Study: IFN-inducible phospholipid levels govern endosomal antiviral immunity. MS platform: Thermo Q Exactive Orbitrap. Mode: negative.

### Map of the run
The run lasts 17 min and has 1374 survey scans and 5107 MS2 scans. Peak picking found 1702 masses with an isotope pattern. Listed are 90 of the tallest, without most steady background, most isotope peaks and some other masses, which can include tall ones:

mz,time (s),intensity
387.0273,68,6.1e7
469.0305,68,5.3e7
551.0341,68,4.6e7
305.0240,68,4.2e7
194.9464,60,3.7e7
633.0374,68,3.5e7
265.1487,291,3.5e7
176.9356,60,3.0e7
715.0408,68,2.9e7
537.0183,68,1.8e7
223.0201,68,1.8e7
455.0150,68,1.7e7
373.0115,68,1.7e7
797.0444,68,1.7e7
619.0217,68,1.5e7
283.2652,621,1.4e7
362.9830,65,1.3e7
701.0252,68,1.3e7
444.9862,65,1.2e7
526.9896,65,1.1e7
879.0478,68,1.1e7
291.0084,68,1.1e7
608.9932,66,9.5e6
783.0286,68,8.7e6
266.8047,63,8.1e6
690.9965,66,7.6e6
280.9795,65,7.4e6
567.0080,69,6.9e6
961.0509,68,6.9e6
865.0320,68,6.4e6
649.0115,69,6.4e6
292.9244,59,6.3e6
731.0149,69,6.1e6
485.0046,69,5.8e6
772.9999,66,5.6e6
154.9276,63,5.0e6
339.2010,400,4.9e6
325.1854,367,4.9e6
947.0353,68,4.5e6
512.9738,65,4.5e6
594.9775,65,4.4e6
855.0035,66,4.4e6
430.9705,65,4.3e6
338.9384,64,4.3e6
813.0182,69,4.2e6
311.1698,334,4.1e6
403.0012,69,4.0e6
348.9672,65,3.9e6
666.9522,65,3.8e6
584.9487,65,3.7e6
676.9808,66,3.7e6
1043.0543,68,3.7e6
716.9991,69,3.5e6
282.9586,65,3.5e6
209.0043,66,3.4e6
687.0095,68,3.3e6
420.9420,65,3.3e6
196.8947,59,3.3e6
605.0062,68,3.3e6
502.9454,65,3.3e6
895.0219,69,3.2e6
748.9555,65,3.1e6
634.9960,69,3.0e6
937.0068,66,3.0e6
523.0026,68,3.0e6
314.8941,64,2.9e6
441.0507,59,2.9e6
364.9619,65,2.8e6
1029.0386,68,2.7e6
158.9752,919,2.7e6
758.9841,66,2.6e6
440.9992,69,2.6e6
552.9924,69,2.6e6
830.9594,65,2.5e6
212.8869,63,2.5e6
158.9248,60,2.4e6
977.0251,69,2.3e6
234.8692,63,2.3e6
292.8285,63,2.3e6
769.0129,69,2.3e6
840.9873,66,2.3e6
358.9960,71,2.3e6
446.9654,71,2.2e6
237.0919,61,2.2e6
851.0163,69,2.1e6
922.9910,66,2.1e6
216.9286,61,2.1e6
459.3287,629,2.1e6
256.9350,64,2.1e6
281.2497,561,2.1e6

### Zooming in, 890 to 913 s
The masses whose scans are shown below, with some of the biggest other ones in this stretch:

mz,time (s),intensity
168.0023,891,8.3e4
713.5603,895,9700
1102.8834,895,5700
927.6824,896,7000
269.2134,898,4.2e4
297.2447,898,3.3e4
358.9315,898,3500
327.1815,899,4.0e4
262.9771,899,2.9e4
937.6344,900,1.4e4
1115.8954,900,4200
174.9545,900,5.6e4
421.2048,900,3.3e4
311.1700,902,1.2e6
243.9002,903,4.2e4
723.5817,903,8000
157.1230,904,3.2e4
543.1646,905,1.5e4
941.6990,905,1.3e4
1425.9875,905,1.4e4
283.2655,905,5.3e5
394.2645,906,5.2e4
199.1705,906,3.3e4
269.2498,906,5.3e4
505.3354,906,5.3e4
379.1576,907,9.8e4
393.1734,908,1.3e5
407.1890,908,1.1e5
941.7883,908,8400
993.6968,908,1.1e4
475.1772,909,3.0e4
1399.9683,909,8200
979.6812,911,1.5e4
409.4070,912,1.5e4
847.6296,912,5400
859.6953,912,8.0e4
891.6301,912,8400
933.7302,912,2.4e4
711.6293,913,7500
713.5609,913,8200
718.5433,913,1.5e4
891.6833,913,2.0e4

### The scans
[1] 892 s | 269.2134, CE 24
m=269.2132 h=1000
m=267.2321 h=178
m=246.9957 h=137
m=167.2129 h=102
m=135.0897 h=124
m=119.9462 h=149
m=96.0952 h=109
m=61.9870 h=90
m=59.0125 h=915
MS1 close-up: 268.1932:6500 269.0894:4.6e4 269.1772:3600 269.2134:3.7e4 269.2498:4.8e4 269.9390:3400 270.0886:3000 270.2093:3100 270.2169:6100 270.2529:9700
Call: Formula candidates: C16H29O3-, score 0.48. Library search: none. The spectrum may be mixed.

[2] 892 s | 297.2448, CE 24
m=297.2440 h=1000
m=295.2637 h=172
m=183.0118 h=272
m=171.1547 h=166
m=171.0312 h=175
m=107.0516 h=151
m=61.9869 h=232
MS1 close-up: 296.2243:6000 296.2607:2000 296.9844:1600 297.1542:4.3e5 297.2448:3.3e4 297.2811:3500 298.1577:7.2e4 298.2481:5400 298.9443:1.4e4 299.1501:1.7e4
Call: Tentative composition C18H33O3-. Possibly formed in the source. The spectrum may be mixed.

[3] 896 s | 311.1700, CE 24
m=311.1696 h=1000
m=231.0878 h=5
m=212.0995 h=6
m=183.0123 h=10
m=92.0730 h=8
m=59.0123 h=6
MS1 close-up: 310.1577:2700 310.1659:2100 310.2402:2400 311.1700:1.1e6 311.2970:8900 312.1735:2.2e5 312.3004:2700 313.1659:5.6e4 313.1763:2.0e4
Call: Tentative composition C17H27O3S-. This scan alone may not settle the call.

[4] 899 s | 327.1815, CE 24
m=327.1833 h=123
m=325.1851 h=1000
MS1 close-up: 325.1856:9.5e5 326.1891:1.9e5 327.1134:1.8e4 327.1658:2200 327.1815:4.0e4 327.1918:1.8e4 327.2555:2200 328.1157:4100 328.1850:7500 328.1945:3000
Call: C18H29O3S-; most likely C18H30O3S as [M-H]-. No structure assigned. What was isolated is the M+2 isotope of that ion. The spectrum may be mixed.

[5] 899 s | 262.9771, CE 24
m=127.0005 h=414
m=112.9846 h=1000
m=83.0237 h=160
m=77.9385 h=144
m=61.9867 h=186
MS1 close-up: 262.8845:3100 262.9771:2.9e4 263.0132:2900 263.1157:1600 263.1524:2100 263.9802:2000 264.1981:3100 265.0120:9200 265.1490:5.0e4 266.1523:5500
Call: Reads as inorganic or metal-containing ion.

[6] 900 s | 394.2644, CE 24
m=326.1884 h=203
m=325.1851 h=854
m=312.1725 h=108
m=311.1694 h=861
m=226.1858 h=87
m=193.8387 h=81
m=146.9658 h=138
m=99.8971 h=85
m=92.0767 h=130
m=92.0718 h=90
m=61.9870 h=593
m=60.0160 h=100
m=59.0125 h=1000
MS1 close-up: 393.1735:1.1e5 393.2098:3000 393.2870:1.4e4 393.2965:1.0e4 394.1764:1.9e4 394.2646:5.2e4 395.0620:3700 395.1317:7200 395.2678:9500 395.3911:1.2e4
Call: Formula: undetermined. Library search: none.

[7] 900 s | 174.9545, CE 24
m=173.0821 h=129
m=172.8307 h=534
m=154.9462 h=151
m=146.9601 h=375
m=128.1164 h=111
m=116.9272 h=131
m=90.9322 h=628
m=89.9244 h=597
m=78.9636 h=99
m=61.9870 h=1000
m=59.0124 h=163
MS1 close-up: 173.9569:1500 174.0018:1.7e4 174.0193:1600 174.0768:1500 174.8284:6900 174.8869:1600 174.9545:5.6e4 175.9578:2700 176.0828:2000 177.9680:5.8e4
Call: Reads as inorganic or metal-containing ion.

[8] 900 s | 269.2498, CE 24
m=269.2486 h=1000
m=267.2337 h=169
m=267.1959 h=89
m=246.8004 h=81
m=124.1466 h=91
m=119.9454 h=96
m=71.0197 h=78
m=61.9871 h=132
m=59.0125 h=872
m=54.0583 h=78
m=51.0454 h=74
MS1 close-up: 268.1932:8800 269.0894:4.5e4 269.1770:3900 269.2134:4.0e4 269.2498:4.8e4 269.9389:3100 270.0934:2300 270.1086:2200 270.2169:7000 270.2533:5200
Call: Composition C17H33O2-; not identified further.
Annotated peaks: 59.0125 C2H3O2-; 269.2486 precursor

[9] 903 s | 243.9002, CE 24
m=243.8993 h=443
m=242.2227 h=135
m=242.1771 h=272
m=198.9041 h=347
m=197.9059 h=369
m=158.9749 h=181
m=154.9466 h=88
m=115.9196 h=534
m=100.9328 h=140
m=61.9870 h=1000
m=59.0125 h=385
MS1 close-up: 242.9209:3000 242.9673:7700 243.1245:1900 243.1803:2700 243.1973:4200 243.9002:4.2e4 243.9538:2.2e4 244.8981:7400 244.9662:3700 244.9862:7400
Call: Reads as inorganic or metal-containing ion.

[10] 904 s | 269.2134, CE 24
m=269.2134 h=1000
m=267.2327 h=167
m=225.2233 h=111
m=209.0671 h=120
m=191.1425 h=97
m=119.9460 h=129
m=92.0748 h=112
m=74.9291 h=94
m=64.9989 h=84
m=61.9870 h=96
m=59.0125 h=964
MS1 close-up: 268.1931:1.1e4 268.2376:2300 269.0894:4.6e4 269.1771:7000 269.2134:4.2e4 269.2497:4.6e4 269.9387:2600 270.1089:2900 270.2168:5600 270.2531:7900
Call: Formula candidates: C16H29O3-, score 0.38. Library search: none. The spectrum may be mixed.

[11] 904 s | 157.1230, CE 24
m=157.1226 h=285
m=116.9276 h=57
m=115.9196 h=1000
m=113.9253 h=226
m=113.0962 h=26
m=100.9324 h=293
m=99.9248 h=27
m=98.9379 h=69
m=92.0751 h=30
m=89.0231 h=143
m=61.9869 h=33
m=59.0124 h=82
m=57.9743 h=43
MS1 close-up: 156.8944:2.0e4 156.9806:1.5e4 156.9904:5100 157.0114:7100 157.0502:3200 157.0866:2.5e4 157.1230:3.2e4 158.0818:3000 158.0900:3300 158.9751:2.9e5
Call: Tentative composition C9H17O2-. Some main peaks are unassigned, so the spectrum may be mixed. The spectrum may be mixed.

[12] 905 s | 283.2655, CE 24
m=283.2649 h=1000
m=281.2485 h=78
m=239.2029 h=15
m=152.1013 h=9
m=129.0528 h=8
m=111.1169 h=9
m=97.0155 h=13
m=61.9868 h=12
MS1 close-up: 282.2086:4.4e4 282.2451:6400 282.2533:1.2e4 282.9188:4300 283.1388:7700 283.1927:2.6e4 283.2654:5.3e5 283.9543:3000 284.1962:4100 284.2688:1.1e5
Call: Composition C18H35O2-; not identified further.

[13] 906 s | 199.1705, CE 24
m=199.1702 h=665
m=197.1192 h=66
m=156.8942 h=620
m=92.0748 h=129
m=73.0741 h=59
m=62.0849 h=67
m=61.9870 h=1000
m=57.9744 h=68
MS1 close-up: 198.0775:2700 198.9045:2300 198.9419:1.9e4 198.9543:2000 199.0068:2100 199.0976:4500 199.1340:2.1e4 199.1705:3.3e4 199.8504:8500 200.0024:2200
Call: Reads as inorganic or metal-containing ion. The spectrum may be mixed.

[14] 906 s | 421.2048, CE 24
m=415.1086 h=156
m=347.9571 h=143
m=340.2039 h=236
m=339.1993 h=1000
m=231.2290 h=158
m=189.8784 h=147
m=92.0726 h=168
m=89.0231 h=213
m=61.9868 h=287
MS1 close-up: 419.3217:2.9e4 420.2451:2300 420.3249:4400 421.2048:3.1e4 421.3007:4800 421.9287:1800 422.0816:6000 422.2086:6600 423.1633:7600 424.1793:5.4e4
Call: Formula: undetermined. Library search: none.

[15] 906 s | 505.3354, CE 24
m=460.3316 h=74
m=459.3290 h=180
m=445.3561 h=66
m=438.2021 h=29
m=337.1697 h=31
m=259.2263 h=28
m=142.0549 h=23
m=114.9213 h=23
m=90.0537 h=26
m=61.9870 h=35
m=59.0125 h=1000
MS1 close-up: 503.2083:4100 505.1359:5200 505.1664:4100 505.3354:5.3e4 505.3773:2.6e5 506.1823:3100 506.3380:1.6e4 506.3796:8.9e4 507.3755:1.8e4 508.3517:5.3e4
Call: Formula: undetermined. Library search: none. The spectrum may be mixed.

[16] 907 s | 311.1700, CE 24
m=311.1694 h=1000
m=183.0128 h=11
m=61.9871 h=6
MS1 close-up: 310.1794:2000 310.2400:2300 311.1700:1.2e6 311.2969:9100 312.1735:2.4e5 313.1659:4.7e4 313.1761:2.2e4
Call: Tentative composition C17H27O3S-. This scan alone may not settle the call.
Annotated peaks: 183.0128 C8H7O3S- (loss of C9H20); 311.1694 precursor

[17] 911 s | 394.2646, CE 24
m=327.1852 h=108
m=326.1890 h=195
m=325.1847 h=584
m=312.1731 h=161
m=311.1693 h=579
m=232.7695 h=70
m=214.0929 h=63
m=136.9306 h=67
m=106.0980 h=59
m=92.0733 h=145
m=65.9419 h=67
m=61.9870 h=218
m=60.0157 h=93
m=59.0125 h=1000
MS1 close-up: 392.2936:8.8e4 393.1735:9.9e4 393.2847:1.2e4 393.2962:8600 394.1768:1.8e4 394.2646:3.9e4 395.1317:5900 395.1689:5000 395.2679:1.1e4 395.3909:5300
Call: Formula: undetermined. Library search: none.

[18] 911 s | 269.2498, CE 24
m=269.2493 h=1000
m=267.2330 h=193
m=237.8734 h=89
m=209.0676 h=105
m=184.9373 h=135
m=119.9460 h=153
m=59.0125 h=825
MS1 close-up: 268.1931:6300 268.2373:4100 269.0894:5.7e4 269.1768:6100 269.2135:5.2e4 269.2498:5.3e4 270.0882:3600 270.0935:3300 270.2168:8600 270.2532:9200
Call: C17H33O2-; most likely C17H34O2 as [M-H]-. No structure assigned.
Annotated peaks: 59.0125 C2H3O2-; 269.2493 precursor

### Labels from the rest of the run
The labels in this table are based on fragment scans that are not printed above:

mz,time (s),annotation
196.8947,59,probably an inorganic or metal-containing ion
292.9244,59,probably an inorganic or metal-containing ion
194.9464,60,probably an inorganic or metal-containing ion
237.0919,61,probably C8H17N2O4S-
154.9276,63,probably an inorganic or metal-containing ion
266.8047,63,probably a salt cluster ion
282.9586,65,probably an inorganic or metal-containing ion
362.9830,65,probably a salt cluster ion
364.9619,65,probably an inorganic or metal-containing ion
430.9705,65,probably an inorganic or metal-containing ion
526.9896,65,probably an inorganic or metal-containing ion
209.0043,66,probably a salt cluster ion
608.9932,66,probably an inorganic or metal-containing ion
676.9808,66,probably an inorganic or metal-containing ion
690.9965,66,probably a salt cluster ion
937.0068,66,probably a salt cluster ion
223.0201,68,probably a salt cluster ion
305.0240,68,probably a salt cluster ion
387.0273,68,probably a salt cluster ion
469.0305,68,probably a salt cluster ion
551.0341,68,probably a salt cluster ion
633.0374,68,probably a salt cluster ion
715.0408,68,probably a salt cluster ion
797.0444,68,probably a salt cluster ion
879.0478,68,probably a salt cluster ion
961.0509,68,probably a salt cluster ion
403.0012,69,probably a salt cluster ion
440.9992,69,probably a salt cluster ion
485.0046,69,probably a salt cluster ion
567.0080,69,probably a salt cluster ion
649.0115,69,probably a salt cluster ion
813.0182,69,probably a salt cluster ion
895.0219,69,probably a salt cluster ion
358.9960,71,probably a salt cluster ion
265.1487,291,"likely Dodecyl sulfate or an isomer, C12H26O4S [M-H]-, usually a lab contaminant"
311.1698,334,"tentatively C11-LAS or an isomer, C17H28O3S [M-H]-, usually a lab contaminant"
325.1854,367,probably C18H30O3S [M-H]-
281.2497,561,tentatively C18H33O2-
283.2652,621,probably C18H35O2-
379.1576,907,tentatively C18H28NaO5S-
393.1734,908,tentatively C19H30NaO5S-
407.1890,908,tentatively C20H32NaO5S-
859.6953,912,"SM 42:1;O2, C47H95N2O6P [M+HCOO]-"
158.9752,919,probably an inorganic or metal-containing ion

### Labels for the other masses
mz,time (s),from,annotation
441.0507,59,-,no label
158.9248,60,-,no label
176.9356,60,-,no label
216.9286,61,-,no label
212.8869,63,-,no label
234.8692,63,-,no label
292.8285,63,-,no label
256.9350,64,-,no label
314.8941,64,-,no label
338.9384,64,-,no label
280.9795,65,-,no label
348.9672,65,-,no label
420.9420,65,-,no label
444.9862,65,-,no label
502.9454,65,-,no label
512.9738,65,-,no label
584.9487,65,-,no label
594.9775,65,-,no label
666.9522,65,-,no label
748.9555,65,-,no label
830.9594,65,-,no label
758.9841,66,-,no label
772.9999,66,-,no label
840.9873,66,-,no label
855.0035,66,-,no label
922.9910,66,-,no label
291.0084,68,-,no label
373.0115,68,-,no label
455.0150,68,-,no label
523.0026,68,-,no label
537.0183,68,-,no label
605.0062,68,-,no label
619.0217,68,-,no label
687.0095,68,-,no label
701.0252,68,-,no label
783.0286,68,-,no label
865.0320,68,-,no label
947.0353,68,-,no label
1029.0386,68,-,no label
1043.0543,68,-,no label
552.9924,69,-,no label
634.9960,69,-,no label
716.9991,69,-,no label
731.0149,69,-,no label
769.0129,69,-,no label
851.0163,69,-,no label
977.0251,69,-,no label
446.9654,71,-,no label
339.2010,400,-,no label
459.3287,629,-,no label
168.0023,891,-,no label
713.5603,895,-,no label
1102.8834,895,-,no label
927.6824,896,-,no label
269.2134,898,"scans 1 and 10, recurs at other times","no label (perhaps background, or a peak's tail)"
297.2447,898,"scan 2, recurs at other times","tentatively C18H33O3- (the spectrum may be mixed) (perhaps background, or a peak's tail)"
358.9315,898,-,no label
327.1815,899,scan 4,perhaps an isotope peak of C18H29O3S-
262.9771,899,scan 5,probably an inorganic or metal-containing ion
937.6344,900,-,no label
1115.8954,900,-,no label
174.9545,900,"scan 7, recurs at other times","probably an inorganic or metal-containing ion (perhaps background, or a peak's tail)"
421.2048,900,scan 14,no label
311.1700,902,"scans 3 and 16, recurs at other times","tentatively C17H27O3S- (perhaps background, or a peak's tail)"
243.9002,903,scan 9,probably an inorganic or metal-containing ion
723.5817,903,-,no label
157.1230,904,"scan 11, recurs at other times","tentatively C9H17O2- (the spectrum may be mixed) (perhaps background, or a peak's tail)"
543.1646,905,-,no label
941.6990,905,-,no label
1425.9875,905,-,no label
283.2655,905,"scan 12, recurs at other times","probably C18H35O2- (perhaps background, or a peak's tail)"
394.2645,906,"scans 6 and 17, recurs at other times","no label (perhaps background, or a peak's tail)"
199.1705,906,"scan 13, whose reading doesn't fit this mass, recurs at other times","no label (perhaps background, or a peak's tail)"
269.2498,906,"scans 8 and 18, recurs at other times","probably C17H34O2 [M-H]- (perhaps background, or a peak's tail)"
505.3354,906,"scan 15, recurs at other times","no label (perhaps background, or a peak's tail)"
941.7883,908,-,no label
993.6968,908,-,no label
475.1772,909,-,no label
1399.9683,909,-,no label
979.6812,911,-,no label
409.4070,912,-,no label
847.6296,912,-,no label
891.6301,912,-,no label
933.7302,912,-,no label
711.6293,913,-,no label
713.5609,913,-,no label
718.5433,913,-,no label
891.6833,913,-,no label